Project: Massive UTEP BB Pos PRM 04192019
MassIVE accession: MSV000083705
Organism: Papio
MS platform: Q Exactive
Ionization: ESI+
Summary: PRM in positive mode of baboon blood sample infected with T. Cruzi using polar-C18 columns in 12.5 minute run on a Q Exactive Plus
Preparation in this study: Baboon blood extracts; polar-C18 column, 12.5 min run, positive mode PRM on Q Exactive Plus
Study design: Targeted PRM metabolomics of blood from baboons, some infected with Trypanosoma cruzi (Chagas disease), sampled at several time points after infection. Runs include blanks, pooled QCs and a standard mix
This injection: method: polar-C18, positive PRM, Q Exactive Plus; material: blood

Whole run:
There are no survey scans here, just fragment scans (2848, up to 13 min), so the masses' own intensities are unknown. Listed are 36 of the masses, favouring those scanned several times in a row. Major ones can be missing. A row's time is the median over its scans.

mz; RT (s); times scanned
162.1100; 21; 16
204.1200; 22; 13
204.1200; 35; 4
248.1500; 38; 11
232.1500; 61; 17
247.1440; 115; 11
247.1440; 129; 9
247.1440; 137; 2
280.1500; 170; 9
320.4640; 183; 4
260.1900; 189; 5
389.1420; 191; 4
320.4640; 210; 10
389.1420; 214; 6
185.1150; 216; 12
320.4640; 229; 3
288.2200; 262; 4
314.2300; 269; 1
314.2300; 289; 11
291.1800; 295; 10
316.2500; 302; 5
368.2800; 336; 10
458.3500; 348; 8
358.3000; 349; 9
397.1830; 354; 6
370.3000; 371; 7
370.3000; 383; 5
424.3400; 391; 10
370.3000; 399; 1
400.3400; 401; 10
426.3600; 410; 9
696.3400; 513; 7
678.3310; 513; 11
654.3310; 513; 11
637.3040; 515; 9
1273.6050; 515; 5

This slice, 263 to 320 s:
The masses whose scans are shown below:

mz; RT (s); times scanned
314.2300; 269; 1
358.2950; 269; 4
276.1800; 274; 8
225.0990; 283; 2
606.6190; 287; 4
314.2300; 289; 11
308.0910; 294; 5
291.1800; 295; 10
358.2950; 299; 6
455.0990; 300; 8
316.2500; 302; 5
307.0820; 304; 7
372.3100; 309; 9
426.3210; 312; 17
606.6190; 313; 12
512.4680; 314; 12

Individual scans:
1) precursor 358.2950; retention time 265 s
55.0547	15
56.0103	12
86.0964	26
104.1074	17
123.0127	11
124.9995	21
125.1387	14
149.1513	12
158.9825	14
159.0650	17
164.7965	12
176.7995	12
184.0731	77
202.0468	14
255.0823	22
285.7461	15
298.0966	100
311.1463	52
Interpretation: Fragments with one fitting formula: 104.1074 C5H14NO+, 86.0964 C5H12N+, 55.0547 C4H7+. Commonly read as 104.1074 (choline), though other structures fit.

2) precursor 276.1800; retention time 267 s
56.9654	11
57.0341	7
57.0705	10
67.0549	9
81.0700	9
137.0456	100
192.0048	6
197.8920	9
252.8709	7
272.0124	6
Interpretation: Best ion formula, uncertain: C13H26NO5+. This spectrum alone may not be enough to confirm it. (p = 0.76).
Peaks:
57.0341 C3H5O+
57.0705 C4H9+
67.0549 C5H7+
81.0700 C6H9+ (loss of C7H17NO5)
137.0456 C4H9O5+ (loss of C9H17N)

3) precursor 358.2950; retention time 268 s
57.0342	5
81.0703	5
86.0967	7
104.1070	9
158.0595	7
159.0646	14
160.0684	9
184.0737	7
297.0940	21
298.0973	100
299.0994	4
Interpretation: Best ion formula, uncertain: C20H40NO4+. This scan alone may not settle the call.

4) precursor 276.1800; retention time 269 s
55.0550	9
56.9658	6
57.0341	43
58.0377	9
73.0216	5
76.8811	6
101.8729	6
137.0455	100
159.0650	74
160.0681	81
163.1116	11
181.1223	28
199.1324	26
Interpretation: Fragments with one fitting formula: 57.0341 C3H5O+, 55.0550 C4H7+.

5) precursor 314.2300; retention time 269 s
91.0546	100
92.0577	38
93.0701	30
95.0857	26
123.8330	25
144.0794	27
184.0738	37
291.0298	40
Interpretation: Fragments with one fitting formula: 95.0857 C7H11+, 93.0701 C7H9+, 91.0546 C7H7+. Commonly read as 91.0546 (benzyl or tropylium), though other structures fit.

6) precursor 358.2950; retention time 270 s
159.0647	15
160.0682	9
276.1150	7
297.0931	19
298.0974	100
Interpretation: Best ion formula, uncertain: C20H40NO4+. This scan alone may not settle the call.

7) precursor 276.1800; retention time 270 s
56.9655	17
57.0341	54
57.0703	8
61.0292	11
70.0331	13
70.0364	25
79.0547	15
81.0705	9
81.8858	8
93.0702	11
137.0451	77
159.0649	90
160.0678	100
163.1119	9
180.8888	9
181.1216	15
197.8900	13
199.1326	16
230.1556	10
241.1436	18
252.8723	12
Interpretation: Losses from the precursor: H2O + NH3 to 241.1436. Fragments with one fitting formula: 93.0702 C7H9+, 81.0705 C6H9+, 79.0547 C6H7+, 61.0292 C2H5O2+, 57.0703 C4H9+, 57.0341 C3H5O+.

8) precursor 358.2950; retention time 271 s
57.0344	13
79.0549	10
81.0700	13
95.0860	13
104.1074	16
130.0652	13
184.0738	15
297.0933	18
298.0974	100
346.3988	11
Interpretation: Best ion formula, uncertain: C20H40NO4+. This scan alone may not settle the call.

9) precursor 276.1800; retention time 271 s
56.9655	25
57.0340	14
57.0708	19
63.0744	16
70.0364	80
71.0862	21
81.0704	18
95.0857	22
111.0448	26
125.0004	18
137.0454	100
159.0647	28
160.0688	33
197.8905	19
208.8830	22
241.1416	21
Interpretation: Fragments with one fitting formula: 95.0857 C7H11+, 81.0704 C6H9+, 71.0862 C5H11+, 57.0708 C4H9+, 57.0340 C3H5O+.

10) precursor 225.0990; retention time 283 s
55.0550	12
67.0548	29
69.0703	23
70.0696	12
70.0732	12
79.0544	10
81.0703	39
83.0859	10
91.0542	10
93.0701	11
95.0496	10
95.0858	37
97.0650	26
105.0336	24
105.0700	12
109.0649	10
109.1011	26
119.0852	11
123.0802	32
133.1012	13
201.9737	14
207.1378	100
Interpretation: Fragments with one fitting formula: 105.0700 C8H9+, 95.0858 C7H11+, 93.0701 C7H9+, 83.0859 C6H11+, 81.0703 C6H9+, 79.0544 C6H7+, 69.0703 C5H9+, 67.0548 C5H7+, 55.0550 C4H7+.

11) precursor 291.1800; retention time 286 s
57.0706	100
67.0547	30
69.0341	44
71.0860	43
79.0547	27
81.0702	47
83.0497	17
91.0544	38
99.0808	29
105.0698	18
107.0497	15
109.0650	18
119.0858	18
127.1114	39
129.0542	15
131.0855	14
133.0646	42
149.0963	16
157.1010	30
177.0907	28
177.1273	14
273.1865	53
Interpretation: Likely formula C14H26O6 ([M+H]+, ion C14H27O6+). This scan alone may not settle the call. (p = 0.83).
Peaks:
57.0706 C4H9+
67.0547 C5H7+
69.0341 C4H5O+
71.0860 C5H11+
79.0547 C6H7+
81.0702 C6H9+
83.0497 C5H7O+
91.0544 C7H7+
99.0808 C6H11O+ (loss of C8H16O5)
105.0698 C8H9+
107.0497 C7H7O+
109.0650 C7H9O+
119.0858 C9H11+
127.1114 C8H15O+ (loss of C6H12O5)
129.0542 C6H9O3+ (loss of C8H18O3)
131.0855 C10H11+
133.0646 C9H9O+
149.0963 C10H13O+
157.1010 C12H13+
177.0907 C11H13O2+
177.1273 C12H17O+

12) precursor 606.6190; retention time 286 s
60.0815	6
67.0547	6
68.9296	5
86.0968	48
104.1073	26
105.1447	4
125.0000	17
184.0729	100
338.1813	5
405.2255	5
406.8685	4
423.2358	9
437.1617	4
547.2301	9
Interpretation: Fragments with one fitting formula: 104.1073 C5H14NO+, 86.0968 C5H12N+, 67.0547 C5H7+, 60.0815 C3H10N+. Commonly read as 104.1073 (choline), though other structures fit.

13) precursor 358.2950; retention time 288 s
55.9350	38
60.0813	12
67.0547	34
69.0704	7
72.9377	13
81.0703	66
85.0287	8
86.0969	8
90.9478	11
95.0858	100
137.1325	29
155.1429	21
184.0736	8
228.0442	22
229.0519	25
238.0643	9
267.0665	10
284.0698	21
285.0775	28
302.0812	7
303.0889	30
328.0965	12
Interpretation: Best ion formula, uncertain: C20H40NO4+. (p = 0.88).
Peaks:
60.0813 C3H10N+
67.0547 C5H7+
69.0704 C5H9+
81.0703 C6H9+
85.0287 C4H5O2+
86.0969 C5H12N+
95.0858 C7H11+
137.1325 C10H17+
155.1429 C10H19O+

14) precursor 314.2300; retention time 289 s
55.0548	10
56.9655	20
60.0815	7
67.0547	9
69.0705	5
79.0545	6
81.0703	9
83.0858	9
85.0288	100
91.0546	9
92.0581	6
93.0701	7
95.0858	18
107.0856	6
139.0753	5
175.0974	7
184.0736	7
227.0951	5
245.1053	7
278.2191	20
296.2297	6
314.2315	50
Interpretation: Composition C17H32NO4+; not identified further. (p = 0.98). Likely class: Fatty Acyls. This scan alone may not settle the call.
Peaks:
55.0548 C4H7+
60.0815 C3H10N+
67.0547 C5H7+
69.0705 C5H9+
79.0545 C6H7+
81.0703 C6H9+
83.0858 C6H11+
85.0288 C4H5O2+
91.0546 C7H7+
93.0701 C7H9+
95.0858 C7H11+
107.0856 C8H11+
139.0753 C8H11O2+ (loss of C9H21NO2)
175.0974 C8H15O4+ (loss of C9H17N)
314.2315 C17H32NO4+ precursor

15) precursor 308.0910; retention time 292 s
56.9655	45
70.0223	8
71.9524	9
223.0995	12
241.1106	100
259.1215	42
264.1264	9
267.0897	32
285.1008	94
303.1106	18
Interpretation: Likely metal adduct ion. (p = 0.63)

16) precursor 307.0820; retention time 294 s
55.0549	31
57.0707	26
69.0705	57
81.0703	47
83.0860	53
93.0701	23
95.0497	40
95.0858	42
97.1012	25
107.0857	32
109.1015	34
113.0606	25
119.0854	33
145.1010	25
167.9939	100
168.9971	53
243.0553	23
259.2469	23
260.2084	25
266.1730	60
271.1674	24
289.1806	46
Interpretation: Fragments with one fitting formula: 109.1015 C8H13+, 107.0857 C8H11+, 97.1012 C7H13+, 95.0858 C7H11+, 93.0701 C7H9+, 83.0860 C6H11+, 81.0703 C6H9+, 69.0705 C5H9+, 57.0707 C4H9+, 55.0549 C4H7+.

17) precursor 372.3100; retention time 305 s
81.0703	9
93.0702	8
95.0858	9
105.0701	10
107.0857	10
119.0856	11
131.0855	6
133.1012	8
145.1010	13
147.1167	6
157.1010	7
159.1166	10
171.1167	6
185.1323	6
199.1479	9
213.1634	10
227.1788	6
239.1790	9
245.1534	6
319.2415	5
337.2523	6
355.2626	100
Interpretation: Composition C21H42NO4+; not identified further. This scan alone may not settle the call. Some main peaks are unassigned, so the spectrum may be mixed.

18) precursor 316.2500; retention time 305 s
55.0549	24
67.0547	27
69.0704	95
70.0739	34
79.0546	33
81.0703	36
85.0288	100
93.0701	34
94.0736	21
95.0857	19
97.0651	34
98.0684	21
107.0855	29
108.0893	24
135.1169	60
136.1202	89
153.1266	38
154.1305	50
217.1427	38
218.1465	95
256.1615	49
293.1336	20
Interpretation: Composition C17H34NO4+; not identified further. This scan alone may not settle the call. (p = 0.90).
Peaks:
55.0549 C4H7+
67.0547 C5H7+
69.0704 C5H9+
79.0546 C6H7+
81.0703 C6H9+
85.0288 C4H5O2+
93.0701 C7H9+
95.0857 C7H11+
97.0651 C6H9O+
107.0855 C8H11+
135.1169 C10H15+
153.1266 C10H17O+ (loss of C7H17NO3)
217.1427 C11H21O4+ (loss of C6H13N)

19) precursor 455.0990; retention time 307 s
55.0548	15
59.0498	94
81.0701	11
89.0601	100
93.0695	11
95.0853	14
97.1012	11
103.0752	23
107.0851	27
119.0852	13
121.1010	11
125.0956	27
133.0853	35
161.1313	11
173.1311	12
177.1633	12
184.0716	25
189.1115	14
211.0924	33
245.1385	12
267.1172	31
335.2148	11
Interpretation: Fragments with one fitting formula: 97.1012 C7H13+, 89.0601 C4H9O2+, 81.0701 C6H9+, 59.0498 C3H7O+, 55.0548 C4H7+. Commonly read as 89.0601 (polyethylene glycol unit), though other structures fit.

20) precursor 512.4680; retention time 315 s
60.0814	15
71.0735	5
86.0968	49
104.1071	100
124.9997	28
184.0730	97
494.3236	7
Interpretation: Fragments with one fitting formula: 104.1071 C5H14NO+, 86.0968 C5H12N+, 60.0814 C3H10N+. Commonly read as 104.1071 (choline), though other structures fit.

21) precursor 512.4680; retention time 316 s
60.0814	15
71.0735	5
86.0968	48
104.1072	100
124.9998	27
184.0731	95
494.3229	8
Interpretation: Fragments with one fitting formula: 104.1072 C5H14NO+, 86.0968 C5H12N+, 60.0814 C3H10N+. Commonly read as 104.1072 (choline), though other structures fit.

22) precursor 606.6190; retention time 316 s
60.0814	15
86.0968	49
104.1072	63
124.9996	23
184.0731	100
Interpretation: Fragments with one fitting formula: 104.1072 C5H14NO+, 86.0968 C5H12N+, 60.0814 C3H10N+. Commonly read as 104.1072 (choline), though other structures fit.

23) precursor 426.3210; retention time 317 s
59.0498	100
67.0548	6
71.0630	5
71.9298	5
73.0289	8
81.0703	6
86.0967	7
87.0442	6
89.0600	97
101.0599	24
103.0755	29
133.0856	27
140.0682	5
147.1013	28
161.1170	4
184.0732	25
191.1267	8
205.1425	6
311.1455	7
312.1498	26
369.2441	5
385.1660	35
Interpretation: Best ion formula, uncertain: C24H44NO5+. (p = 0.70).
Peaks:
59.0498 C3H7O+
67.0548 C5H7+
73.0289 C3H5O2+
81.0703 C6H9+
86.0967 C5H12N+
87.0442 C4H7O2+
101.0599 C5H9O2+
103.0755 C5H11O2+
147.1013 C7H15O3+
161.1170 C8H17O3+
191.1267 C9H19O4+
205.1425 C10H21O4+

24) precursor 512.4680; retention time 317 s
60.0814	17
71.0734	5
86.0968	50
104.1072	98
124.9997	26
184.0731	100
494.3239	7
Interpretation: Fragments with one fitting formula: 104.1072 C5H14NO+, 86.0968 C5H12N+, 60.0814 C3H10N+. Commonly read as 104.1072 (choline), though other structures fit.

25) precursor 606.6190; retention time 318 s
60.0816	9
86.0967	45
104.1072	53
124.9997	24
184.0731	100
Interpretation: Fragments with one fitting formula: 104.1072 C5H14NO+, 86.0967 C5H12N+, 60.0816 C3H10N+. Commonly read as 104.1072 (choline), though other structures fit.

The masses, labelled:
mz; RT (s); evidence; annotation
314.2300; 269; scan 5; unknown
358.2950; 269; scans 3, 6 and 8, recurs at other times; tentatively C20H40NO4+ (perhaps background, or a peak's tail)
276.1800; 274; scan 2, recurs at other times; tentatively C13H26NO5+ (perhaps background, or a peak's tail)
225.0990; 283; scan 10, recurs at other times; unknown (perhaps background, or a peak's tail)
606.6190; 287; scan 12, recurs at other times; unknown (perhaps background, or a peak's tail)
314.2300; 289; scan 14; probably C17H32NO4+
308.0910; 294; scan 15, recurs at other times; probably a metal adduct ion (perhaps background, or a peak's tail)
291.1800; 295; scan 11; probably C14H26O6 [M+H]+
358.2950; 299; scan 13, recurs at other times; tentatively C20H40NO4+ (perhaps background, or a peak's tail)
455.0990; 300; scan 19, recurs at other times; unknown (perhaps background, or a peak's tail)
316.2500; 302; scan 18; probably C17H34NO4+
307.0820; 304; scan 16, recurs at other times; unknown (perhaps background, or a peak's tail)
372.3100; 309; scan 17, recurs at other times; probably C21H42NO4+ (the spectrum may be mixed) (perhaps background, or a peak's tail)
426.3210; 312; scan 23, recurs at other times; tentatively C24H44NO5+ (perhaps background, or a peak's tail)
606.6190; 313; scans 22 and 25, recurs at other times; unknown (perhaps background, or a peak's tail)
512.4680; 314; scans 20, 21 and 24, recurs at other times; unknown (perhaps background, or a peak's tail)